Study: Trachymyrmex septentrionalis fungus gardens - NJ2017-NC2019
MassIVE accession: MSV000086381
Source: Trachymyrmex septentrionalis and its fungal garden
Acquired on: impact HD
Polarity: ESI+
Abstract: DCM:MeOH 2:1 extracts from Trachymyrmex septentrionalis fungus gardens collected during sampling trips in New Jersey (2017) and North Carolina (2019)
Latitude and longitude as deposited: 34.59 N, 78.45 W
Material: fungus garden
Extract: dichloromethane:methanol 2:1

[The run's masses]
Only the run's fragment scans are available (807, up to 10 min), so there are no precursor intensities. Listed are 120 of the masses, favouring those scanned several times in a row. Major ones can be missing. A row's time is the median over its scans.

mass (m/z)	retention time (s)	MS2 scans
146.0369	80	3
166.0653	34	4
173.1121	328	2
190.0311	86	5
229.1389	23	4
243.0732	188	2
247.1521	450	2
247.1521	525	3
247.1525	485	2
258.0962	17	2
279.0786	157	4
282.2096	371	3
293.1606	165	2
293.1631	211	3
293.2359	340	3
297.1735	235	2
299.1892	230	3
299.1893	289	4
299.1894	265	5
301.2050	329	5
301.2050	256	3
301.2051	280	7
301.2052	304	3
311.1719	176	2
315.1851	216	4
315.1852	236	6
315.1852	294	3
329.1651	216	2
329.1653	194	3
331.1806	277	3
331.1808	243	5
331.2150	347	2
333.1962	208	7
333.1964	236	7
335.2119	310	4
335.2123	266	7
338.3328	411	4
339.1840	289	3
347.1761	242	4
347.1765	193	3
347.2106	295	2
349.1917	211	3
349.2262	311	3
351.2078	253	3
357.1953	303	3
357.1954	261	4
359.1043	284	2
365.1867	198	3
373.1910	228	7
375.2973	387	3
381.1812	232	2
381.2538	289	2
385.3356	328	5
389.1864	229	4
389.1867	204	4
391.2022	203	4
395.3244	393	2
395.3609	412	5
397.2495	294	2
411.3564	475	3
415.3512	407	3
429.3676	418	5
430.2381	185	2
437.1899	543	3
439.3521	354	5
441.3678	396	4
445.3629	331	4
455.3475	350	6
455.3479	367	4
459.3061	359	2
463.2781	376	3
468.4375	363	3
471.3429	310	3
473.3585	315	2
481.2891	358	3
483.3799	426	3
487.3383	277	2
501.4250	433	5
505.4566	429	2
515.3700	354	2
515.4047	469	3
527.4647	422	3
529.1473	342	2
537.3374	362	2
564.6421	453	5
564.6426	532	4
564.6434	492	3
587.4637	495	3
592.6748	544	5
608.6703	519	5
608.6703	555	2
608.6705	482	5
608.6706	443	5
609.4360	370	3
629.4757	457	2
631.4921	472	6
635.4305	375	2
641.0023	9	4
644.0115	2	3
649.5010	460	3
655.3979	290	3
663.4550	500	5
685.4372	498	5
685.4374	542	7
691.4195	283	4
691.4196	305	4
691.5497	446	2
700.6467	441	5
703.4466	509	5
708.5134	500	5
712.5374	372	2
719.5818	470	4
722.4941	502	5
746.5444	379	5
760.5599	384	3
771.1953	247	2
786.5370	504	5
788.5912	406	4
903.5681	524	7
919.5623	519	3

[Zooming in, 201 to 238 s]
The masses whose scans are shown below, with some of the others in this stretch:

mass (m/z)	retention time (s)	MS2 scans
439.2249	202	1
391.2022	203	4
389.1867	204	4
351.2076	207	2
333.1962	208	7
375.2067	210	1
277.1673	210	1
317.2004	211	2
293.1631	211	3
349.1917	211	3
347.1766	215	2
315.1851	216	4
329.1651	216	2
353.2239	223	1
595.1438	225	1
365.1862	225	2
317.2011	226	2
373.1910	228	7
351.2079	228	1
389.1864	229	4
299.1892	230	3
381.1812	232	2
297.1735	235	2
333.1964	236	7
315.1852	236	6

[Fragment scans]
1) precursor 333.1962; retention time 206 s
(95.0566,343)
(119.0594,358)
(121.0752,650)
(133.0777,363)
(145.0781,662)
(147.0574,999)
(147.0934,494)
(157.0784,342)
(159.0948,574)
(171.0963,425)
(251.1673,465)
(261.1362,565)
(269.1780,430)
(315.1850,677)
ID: Neutral losses: H2O to 315.1850. No formula scored well. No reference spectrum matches.

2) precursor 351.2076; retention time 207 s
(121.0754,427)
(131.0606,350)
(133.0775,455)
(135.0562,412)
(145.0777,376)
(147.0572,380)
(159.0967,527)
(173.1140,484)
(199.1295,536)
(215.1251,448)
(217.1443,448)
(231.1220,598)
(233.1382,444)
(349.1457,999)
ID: Small ions: 131.0606 C8H7N2+. No formula scored well. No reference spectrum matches.

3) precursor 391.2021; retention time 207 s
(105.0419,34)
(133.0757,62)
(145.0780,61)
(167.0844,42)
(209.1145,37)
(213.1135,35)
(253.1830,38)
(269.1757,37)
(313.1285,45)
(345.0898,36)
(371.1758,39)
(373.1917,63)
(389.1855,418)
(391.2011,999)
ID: Tentative composition C24H27N2O3+.

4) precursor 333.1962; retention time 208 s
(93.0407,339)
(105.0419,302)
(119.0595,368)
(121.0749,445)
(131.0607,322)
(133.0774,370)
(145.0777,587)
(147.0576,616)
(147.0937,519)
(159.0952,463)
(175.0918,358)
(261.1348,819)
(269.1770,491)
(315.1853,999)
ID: Neutral losses: H2O to 315.1853. Small ions: 131.0607 C8H7N2+. No formula scored well. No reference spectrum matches.

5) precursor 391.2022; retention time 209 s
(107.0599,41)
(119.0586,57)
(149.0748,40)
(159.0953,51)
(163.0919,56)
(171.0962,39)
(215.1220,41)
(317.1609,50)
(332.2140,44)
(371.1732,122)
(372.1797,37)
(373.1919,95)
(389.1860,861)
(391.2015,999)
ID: C24H27N2O3+; most likely C24H26N2O3 as [M+H]+. No structure assigned.

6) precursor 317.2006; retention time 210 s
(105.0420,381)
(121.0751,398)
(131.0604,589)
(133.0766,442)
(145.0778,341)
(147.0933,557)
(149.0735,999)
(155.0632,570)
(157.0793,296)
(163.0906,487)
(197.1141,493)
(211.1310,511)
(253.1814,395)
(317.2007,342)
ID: Small ions: 131.0604 C8H7N2+. No formula scored well. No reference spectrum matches.

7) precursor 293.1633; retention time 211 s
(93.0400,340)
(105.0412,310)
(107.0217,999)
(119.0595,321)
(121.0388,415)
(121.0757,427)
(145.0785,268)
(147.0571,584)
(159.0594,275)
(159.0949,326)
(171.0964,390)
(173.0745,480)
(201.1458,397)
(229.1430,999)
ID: Small ions: 121.0757 C7H9N2+. No formula scored well. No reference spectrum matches.

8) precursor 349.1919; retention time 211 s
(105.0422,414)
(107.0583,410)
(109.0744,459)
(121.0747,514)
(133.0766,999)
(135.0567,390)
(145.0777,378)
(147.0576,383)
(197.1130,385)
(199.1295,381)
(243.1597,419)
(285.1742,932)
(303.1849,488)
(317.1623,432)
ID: Tentative composition C22H25N2O2+. Another ion of the same compound would help confirm this. Some main peaks are unassigned, so the spectrum may be mixed.

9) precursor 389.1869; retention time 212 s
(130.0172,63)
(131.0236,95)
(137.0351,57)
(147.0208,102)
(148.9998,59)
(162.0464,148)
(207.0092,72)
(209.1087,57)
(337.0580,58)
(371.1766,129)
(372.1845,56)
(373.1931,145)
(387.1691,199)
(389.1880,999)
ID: Tentative composition C24H25N2O3+. This scan alone may not settle the call.

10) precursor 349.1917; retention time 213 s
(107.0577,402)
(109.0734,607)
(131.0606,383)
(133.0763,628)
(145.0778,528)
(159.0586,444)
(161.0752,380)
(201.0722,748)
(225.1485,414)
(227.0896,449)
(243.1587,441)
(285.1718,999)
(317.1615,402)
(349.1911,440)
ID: Tentative composition C22H25N2O2+. Another ion of the same compound would help confirm this. Some main peaks are unassigned, so the spectrum may be mixed.

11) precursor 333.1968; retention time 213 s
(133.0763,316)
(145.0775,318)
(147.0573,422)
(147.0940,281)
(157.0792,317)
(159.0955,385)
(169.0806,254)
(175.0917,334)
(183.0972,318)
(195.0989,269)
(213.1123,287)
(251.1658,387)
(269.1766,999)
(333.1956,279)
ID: Small ions: 133.0763 C8H9N2+. No formula scored well. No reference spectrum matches.

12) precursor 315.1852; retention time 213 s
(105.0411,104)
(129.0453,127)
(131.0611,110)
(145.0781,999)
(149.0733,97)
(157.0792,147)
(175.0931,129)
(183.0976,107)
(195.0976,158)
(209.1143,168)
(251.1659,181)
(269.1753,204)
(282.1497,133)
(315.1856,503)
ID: No formula scored well. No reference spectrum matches.

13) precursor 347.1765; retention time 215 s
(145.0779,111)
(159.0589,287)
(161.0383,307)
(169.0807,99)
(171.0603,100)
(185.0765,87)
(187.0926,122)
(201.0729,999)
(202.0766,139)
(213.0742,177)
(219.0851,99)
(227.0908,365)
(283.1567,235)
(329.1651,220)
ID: Tentative composition C22H23N2O2+. Another ion of the same compound would help confirm this. Some main peaks are unassigned, so the spectrum may be mixed.

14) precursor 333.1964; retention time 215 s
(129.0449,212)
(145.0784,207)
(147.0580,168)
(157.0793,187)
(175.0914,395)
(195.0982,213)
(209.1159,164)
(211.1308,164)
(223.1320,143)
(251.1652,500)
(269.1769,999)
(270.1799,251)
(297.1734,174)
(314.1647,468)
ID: Neutral losses: 2 H2O to 297.1734. Small ions: 129.0449 C8H5N2+. No formula scored well. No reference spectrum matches.

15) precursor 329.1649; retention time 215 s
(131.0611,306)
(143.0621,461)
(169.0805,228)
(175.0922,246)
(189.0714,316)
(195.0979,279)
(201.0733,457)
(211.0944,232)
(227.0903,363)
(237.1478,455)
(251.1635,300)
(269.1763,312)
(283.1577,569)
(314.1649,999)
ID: Neutral losses: CH2O2 to 283.1577. No formula scored well. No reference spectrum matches.

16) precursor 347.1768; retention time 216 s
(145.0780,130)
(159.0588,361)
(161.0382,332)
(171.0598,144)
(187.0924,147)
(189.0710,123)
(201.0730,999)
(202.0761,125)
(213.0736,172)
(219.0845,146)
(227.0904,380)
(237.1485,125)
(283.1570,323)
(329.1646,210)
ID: Neutral losses: H2O to 329.1646. No formula scored well. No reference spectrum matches.

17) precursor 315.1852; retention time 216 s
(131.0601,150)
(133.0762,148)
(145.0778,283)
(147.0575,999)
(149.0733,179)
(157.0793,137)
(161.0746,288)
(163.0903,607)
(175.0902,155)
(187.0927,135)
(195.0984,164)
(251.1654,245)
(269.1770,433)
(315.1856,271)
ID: Small ions: 133.0762 C8H9N2+, 131.0601 C8H7N2+. No formula scored well. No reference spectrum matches.

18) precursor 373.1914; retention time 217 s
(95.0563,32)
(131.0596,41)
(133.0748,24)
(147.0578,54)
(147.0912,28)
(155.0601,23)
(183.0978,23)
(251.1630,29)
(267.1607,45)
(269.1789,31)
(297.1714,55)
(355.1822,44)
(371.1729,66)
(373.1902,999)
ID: Tentative composition C24H25N2O2+. Another ion of the same compound would help confirm this.

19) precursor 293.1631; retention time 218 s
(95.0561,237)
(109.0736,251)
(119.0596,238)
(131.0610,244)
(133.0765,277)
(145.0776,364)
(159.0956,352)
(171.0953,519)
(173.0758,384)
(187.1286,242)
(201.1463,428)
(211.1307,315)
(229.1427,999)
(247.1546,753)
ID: Small ions: 133.0765 C8H9N2+. No formula scored well. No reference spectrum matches.

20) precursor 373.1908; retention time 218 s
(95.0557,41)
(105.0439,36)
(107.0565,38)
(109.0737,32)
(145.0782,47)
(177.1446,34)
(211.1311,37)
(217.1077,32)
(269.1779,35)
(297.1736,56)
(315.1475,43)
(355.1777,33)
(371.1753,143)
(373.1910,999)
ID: No formula scored well. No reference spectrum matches.

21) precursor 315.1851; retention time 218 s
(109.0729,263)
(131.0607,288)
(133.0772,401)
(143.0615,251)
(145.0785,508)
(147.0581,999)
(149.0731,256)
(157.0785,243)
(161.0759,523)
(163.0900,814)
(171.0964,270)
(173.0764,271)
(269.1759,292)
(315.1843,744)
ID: Small ions: 131.0607 C8H7N2+. No formula scored well. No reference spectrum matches.

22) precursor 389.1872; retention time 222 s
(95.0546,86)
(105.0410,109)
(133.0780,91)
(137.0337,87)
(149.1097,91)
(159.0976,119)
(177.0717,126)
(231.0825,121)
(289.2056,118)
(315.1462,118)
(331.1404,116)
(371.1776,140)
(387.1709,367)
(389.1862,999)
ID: Tentative composition C24H25N2O3+. This scan alone may not settle the call.

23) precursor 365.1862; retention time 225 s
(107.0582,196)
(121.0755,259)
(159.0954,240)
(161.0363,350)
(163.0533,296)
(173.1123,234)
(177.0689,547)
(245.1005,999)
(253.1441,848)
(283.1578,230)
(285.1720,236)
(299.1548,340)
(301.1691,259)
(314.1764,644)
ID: Neutral losses: CH2O2 + H2O to 301.1691. Small ions: 121.0755 C7H9N2+. No formula scored well. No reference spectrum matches.

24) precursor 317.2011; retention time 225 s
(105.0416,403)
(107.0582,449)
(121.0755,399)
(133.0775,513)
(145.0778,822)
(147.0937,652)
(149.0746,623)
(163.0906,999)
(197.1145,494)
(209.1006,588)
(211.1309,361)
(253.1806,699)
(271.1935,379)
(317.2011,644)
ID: No formula scored well. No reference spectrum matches.

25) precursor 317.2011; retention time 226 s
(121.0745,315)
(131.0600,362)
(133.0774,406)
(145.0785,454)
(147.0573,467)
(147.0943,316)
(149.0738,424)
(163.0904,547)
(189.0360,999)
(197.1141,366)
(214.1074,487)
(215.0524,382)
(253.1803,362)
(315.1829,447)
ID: Small ions: 131.0600 C8H7N2+. No formula scored well. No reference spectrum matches.

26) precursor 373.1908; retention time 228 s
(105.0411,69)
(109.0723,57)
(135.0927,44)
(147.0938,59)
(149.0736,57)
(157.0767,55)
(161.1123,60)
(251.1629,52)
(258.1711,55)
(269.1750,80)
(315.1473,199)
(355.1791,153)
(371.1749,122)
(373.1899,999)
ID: Neutral losses: H2O to 355.1791. No formula scored well. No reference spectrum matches.

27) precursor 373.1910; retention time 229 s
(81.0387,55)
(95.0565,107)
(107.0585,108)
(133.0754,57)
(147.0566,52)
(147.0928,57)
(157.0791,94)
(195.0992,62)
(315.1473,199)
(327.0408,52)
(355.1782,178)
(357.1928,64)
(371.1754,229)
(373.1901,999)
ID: No formula scored well. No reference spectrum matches.

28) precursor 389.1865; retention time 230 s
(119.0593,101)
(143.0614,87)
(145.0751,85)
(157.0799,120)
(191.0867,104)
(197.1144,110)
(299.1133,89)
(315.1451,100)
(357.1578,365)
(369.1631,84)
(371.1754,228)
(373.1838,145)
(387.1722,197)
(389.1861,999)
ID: Tentative composition C24H25N2O3+. This scan alone may not settle the call.

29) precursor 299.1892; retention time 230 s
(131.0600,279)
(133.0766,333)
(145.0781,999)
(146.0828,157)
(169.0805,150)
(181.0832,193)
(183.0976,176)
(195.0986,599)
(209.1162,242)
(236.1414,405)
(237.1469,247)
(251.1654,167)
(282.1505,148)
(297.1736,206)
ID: No formula scored well. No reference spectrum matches.

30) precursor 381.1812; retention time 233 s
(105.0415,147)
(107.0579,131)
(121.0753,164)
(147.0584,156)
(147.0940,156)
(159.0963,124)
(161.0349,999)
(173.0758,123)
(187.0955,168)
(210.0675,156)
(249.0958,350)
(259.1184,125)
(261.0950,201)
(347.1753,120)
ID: Tentative composition C22H25N2O4+.

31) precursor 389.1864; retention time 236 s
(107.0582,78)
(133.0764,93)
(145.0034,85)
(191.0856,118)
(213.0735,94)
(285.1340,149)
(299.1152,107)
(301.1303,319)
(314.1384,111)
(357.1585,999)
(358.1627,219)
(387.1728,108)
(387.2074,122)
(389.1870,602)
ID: Tentative composition C24H25N2O3+. This scan alone may not settle the call.

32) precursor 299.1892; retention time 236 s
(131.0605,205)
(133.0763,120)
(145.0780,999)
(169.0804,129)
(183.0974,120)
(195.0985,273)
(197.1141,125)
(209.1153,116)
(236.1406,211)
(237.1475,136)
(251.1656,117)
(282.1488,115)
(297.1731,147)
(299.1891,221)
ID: No formula scored well. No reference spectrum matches.

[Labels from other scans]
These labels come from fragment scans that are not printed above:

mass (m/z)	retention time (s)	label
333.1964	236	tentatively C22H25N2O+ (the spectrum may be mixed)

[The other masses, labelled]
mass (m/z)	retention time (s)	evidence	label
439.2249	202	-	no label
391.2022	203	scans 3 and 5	probably C24H26N2O3 [M+H]+
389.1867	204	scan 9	tentatively C24H25N2O3+
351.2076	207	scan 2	no label
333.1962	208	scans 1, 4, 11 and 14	no label
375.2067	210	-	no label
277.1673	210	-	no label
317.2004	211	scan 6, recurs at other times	no label (perhaps background, or a peak's tail)
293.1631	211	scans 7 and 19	no label
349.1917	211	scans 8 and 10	tentatively C22H25N2O2+ (the spectrum may be mixed)
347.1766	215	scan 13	tentatively C22H23N2O2+ (the spectrum may be mixed)
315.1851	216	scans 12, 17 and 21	no label
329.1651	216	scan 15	no label
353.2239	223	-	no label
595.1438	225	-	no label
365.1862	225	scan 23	no label
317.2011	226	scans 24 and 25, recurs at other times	no label (perhaps background, or a peak's tail)
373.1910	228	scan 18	tentatively C24H25N2O2+
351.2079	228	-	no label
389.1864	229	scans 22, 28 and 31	tentatively C24H25N2O3+
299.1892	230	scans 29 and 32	no label
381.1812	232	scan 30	tentatively C22H25N2O4+
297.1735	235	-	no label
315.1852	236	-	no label